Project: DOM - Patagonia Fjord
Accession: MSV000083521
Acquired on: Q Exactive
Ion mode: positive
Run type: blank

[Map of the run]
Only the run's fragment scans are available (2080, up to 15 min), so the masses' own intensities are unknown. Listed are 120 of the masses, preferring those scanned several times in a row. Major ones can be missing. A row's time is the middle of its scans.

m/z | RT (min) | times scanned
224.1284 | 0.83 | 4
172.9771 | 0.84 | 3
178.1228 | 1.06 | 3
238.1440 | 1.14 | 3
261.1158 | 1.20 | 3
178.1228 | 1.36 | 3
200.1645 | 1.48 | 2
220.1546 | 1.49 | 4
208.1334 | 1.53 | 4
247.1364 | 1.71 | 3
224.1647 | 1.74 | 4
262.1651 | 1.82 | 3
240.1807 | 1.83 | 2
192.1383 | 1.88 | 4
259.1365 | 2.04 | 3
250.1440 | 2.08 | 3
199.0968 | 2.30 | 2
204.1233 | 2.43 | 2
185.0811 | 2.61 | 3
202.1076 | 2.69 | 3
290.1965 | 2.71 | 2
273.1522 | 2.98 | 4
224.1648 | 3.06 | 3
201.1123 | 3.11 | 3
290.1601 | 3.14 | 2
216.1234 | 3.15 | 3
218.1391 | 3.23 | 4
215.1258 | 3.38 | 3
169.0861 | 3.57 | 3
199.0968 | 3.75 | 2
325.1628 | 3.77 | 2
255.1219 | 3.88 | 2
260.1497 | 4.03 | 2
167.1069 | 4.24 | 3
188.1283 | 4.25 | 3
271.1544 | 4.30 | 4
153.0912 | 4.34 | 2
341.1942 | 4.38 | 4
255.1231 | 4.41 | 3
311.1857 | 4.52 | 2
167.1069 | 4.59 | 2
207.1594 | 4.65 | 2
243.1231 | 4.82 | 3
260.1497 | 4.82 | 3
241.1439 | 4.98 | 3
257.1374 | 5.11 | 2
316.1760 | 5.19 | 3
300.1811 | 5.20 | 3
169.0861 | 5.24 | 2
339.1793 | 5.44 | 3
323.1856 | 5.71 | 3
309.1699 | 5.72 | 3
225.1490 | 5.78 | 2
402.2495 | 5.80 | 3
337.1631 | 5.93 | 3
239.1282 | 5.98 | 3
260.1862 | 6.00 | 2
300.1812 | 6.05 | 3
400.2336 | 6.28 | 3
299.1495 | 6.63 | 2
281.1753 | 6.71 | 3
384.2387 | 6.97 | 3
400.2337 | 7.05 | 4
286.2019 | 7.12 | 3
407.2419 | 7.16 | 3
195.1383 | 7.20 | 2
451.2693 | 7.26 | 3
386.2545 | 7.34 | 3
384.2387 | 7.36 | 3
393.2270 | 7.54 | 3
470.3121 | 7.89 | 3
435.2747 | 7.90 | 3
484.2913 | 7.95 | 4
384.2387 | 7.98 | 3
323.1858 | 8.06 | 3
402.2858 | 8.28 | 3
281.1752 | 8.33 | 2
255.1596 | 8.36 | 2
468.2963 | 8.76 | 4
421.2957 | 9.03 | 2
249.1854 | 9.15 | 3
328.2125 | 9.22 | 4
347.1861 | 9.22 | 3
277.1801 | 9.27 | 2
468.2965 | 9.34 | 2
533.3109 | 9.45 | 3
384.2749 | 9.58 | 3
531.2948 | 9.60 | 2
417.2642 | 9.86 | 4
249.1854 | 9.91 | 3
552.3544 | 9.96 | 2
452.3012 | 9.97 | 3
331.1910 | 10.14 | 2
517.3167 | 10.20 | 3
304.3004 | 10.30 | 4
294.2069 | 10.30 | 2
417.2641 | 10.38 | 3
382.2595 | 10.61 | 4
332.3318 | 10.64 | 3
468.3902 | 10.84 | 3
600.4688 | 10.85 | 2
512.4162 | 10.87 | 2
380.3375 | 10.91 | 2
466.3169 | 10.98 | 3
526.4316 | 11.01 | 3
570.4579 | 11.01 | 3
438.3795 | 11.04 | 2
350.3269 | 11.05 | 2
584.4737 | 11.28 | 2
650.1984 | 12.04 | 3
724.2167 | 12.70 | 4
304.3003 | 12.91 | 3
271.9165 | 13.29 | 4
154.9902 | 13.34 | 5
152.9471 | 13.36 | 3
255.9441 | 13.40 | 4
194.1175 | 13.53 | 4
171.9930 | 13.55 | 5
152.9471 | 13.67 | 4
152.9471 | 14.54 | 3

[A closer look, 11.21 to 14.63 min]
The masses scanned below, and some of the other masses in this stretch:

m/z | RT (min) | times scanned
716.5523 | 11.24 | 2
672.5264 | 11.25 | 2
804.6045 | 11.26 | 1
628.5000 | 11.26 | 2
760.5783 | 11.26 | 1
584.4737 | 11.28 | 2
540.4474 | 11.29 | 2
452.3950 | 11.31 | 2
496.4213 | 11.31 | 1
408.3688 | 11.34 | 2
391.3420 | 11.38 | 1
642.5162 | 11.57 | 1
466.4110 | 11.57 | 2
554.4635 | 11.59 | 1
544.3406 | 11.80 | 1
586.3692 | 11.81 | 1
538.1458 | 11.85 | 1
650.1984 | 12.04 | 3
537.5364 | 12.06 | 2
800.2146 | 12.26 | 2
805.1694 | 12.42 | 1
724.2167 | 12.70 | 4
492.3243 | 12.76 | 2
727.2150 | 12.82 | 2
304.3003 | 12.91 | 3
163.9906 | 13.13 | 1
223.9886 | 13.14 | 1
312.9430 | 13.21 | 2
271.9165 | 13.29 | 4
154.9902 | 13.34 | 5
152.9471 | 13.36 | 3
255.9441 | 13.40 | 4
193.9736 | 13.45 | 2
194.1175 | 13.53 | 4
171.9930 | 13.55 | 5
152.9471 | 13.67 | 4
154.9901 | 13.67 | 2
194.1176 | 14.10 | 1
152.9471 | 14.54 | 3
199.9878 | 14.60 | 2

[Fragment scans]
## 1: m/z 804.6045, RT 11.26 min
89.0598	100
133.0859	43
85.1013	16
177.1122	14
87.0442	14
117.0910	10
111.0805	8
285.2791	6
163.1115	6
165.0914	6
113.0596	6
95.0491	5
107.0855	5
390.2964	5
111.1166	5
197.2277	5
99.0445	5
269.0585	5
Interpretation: Ion C40H86NO14+, likely [M+NH4]+ of C40H82O14; structure open.
Peak assignments: 285.2791 C18H37O2+ | 177.1122 C8H17O4+ | 163.1115 C11H15O+ | 117.0910 C6H13O2+ | 113.0596 C6H9O2+ | 111.1166 C8H15+ | 111.0805 C7H11O+ | 107.0855 C8H11+ | 99.0445 C5H7O2+ | 95.0491 C6H7O+ | 89.0598 C4H9O2+ | 87.0442 C4H7O2+ | 85.1013 C6H13+
Chance of each structure for C40H82O14 [M+NH4]+: CCCCCCCCCCCCCCOCCOCCOCCOCCOCCOCCOCCOCCOCCOCCOCCOCCOCCO, p=0.49 | other, p=0.51

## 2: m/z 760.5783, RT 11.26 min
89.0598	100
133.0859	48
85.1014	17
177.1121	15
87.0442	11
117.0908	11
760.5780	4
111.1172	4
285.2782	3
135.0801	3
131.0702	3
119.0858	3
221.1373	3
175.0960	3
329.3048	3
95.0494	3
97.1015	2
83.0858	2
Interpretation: Ion C38H82NO13+, likely [M+NH4]+ of C38H78O13; structure open.
Peak assignments: 760.5780 C38H82NO13+ (precursor) | 177.1121 C8H17O4+ | 117.0908 C6H13O2+ | 89.0598 C4H9O2+ | 87.0442 C4H7O2+ | 85.1014 C6H13+

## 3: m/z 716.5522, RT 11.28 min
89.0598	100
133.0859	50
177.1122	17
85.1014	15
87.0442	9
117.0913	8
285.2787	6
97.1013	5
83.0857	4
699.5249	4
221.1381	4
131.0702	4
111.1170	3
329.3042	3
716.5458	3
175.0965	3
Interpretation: Tentatively CCCCCCCCCCCCCCOCCOCCOCCOCCOCCOCCOCCOCCOCCOCCOCCO or a related isomer (C36H74O12, [M+NH4]+).
Peak assignments: 716.5458 C36H78NO12+ (precursor) | 699.5249 C36H75O12+ loss of NH3 | 285.2787 C18H37O2+ | 177.1122 C8H17O4+ | 117.0913 C6H13O2+ | 97.1013 C7H13+ | 89.0598 C4H9O2+ | 87.0442 C4H7O2+ | 85.1014 C6H13+ | 83.0857 C6H11+

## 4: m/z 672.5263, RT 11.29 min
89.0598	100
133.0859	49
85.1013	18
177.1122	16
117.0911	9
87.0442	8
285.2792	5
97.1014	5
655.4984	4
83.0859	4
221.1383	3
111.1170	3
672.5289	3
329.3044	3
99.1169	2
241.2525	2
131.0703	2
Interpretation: Ion C34H74NO11+, likely [M+NH4]+ of C34H70O11; structure open.
Peak assignments: 672.5289 C34H74NO11+ (precursor) | 655.4984 C34H71O11+ loss of NH3 | 285.2792 C18H37O2+ | 177.1122 C8H17O4+ | 117.0911 C6H13O2+ | 97.1014 C7H13+ | 89.0598 C4H9O2+ | 87.0442 C4H7O2+ | 85.1013 C6H13+ | 83.0859 C6H11+
Chance of each structure for C34H70O11 [M+NH4]+: CCCCCCCCCCCCCCOCCOCCOCCOCCOCCOCCOCCOCCOCCOCCO, p=0.50 | other, p=0.50

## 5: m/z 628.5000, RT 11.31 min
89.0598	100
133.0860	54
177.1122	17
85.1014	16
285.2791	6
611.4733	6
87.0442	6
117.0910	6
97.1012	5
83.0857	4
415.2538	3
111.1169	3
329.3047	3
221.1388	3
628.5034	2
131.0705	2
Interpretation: Level 3: related to the [M+NH4]+ ion of Polidocanol, CCCCCCCCCCCCOCCOCCOCCOCCOCCOCCOCCOCCOCCO, with +C2H4 (+28.0313 Da). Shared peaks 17, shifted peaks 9. Ion C32H70NO10+, neutral C32H66O10. Most simply C2H4 more (chain two carbons longer, or two methyls), position undetermined.
Peak assignments: 628.5034 C32H70NO10+ (precursor) | 611.4733 C32H67O10+ loss of NH3 | 415.2538 C18H39O10+ | 329.3047 C20H41O3+ | 285.2791 C18H37O2+ | 221.1388 C10H21O5+ | 177.1122 C8H17O4+ | 131.0705 C6H11O3+ | 117.0910 C6H13O2+ | 111.1169 C8H15+ | 97.1012 C7H13+ | 89.0598 C4H9O2+ | 87.0442 C4H7O2+ | 85.1014 C6H13+ | 83.0857 C6H11+

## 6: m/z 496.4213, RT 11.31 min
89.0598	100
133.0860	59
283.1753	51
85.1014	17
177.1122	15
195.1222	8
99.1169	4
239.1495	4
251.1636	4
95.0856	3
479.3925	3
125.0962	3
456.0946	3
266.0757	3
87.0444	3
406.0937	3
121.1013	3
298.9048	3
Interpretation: Ion C26H58NO7+, likely [M+NH4]+ of C26H54O7; structure open.
Peak assignments: 283.1753 C12H27O7+ | 195.1222 C8H19O5+ | 99.1169 C7H15+ | 85.1014 C6H13+

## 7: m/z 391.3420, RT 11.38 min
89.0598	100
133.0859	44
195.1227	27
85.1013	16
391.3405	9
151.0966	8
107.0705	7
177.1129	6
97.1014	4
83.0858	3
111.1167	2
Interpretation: The ion is C22H47O5+.
Peak assignments: 391.3405 C22H47O5+ (precursor) | 195.1227 C8H19O5+ | 151.0966 C6H15O4+ | 107.0705 C4H11O3+ | 97.1014 C7H13+ | 85.1013 C6H13+

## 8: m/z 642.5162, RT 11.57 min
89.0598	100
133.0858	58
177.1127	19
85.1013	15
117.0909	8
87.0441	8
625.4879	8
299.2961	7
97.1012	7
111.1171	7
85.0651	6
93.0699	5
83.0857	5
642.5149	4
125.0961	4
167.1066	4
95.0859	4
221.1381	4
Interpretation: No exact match. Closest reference: Polidocanol, CCCCCCCCCCCCOCCOCCOCCOCCOCCOCCOCCOCCOCCO ([M+NH4]+ 600.4681), shifted by +42.0470 (+C3H6). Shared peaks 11, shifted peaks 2. Likely C33H68O10, observed as [M+NH4]+. The scaffold is a hypothesis.
Peak assignments: 642.5149 C33H72NO10+ (precursor) | 625.4879 C33H69O10+ loss of NH3 | 221.1381 C10H21O5+ | 177.1127 C8H17O4+ | 117.0909 C6H13O2+ | 111.1171 C8H15+ | 97.1012 C7H13+ | 89.0598 C4H9O2+ | 87.0441 C4H7O2+ | 85.1013 C6H13+ | 83.0857 C6H11+

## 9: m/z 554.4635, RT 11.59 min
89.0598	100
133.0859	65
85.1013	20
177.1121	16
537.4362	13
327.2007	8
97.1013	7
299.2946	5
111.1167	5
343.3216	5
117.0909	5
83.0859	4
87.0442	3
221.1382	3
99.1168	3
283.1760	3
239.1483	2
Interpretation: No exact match. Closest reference: Polidocanol, CCCCCCCCCCCCOCCOCCOCCOCCOCCOCCOCCOCCOCCO ([M+NH4]+ 600.4681), shifted by -46.0055 (-CH2O2). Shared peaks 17, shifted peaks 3. Ion C29H64NO8+, neutral C29H60O8. The scaffold is a hypothesis.
Peak assignments: 537.4362 C29H61O8+ loss of NH3 | 327.2007 C14H31O8+ | 283.1760 C12H27O7+ | 239.1483 C10H23O6+ | 117.0909 C6H13O2+ | 111.1167 C8H15+ | 99.1168 C7H15+ | 97.1013 C7H13+ | 87.0442 C4H7O2+ | 85.1013 C6H13+ | 83.0859 C6H11+

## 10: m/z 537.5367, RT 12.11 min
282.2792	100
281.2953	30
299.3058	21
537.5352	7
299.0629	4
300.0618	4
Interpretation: Tentatively N-[2-(hexadecanoylamino)ethyl]hexadecanamide, CCCCCCCCCCCCCCCC(=O)NCCNC(=O)CCCCCCCCCCCCCCC or a related isomer (C34H68N2O2, [M+H]+).
Peak assignments: 537.5352 C34H69N2O2+ (precursor) | 299.3058 C18H39N2O+ | 282.2792 C18H36NO+ | 281.2953 C18H37N2+
Chance of each structure for C34H68N2O2 [M+H]+: N-[2-(hexadecanoylamino)ethyl]hexadecanamide, CCCCCCCCCCCCCCCC(=O)NCCNC(=O)CCCCCCCCCCCCCCC, p=0.42 | 2-hexyl-N-[2-(2-hexyldecanoylamino)ethyl]decanamide, CCCCCCCCC(CCCCCC)C(=O)NCCNC(=O)C(CCCCCC)CCCCCCCC, p=0.04 | other, p=0.54

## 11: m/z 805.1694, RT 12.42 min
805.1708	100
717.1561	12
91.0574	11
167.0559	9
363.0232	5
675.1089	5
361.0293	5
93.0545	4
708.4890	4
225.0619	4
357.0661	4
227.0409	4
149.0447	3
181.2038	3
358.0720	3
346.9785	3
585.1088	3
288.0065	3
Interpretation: Small ions: 149.0447 C5H9O5+, 93.0545 C3H9O3+. No formula scored well. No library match.

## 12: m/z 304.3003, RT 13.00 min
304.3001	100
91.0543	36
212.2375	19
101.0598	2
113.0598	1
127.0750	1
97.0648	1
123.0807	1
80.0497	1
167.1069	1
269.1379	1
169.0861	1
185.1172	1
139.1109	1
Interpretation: Ion C21H38N+, likely [M]+ of C21H38N; structure open. This scan alone may not settle the call.
Peak assignments: 304.3001 C21H38N+ (precursor) | 212.2375 C14H30N+ loss of C7H8 | 91.0543 C7H7+

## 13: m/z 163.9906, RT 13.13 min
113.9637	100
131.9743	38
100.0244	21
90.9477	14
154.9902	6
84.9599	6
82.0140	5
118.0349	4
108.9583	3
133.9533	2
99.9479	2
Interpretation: Reads as inorganic or metal-containing ion.

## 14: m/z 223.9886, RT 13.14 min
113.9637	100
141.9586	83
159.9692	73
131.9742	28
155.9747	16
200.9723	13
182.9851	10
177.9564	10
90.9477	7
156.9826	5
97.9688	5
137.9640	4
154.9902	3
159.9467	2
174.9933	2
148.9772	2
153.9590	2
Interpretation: Reads as inorganic or metal-containing ion.

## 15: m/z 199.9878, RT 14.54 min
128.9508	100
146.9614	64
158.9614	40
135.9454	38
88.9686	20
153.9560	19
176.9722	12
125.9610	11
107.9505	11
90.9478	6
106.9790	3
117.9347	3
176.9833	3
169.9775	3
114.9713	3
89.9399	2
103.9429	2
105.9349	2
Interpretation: Reads as inorganic or metal-containing ion.

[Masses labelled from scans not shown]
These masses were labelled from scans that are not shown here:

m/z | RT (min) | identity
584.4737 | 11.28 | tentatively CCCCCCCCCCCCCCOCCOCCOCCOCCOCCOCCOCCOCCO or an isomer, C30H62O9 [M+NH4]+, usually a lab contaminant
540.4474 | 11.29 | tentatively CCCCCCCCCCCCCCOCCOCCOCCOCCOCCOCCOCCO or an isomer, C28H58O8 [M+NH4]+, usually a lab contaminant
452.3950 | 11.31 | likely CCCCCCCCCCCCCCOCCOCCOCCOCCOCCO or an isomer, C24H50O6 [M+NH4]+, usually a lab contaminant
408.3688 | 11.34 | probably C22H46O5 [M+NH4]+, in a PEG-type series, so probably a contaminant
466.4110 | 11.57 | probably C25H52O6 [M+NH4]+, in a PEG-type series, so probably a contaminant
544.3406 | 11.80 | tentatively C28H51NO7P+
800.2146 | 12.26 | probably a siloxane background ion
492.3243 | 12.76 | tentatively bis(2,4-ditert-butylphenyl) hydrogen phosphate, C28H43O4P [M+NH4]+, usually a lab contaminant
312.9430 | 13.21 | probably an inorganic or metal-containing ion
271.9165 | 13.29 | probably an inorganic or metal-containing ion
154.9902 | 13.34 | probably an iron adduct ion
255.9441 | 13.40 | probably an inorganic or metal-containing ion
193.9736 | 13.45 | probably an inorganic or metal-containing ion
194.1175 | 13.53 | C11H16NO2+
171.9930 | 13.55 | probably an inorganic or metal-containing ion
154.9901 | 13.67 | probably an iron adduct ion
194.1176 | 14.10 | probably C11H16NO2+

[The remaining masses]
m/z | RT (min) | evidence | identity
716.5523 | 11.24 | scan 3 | tentatively CCCCCCCCCCCCCCOCCOCCOCCOCCOCCOCCOCCOCCOCCOCCOCCO or an isomer, C36H74O12 [M+NH4]+, usually a lab contaminant
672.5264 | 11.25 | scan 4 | probably C34H70O11 [M+NH4]+, in a PEG-type series, so probably a contaminant
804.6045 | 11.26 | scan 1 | probably C40H82O14 [M+NH4]+, in a PEG-type series, so probably a contaminant
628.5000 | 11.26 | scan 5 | probably C32H66O10 [M+NH4]+, in a PEG-type series, so probably a contaminant
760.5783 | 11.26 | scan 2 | probably C38H78O13 [M+NH4]+, in a PEG-type series, so probably a contaminant
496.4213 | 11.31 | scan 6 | probably C26H54O7 [M+NH4]+, in a PEG-type series, so probably a contaminant
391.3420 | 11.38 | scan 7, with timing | probably [M+H]+ of the molecule that gives 408.3688 (C22H46O5), in a PEG-type series, so probably a contaminant
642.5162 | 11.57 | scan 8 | probably C33H68O10 [M+NH4]+, in a PEG-type series, so probably a contaminant
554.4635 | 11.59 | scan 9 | probably C29H60O8 [M+NH4]+, in a PEG-type series, so probably a contaminant
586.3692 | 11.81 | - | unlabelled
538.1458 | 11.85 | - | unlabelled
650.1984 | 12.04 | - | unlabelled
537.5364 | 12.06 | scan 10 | tentatively N-[2-(hexadecanoylamino)ethyl]hexadecanamide or an isomer, C34H68N2O2 [M+H]+, usually a lab contaminant
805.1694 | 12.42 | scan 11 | unlabelled
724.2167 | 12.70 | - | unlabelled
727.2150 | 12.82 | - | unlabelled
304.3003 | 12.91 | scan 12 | probably C21H38N [M]+
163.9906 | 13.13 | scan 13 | probably an inorganic or metal-containing ion
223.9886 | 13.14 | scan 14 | probably an inorganic or metal-containing ion
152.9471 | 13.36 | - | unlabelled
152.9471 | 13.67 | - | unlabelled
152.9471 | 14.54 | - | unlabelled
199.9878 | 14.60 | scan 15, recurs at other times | probably an inorganic or metal-containing ion (perhaps background, or a peak's tail)

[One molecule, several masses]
- At 11.34 min, 2 masses probably come from one molecule, C22H46O5, in a PEG-type series, so probably a contaminant: 408.3688 [M+NH4]+ and 391.3420 [M+H]+.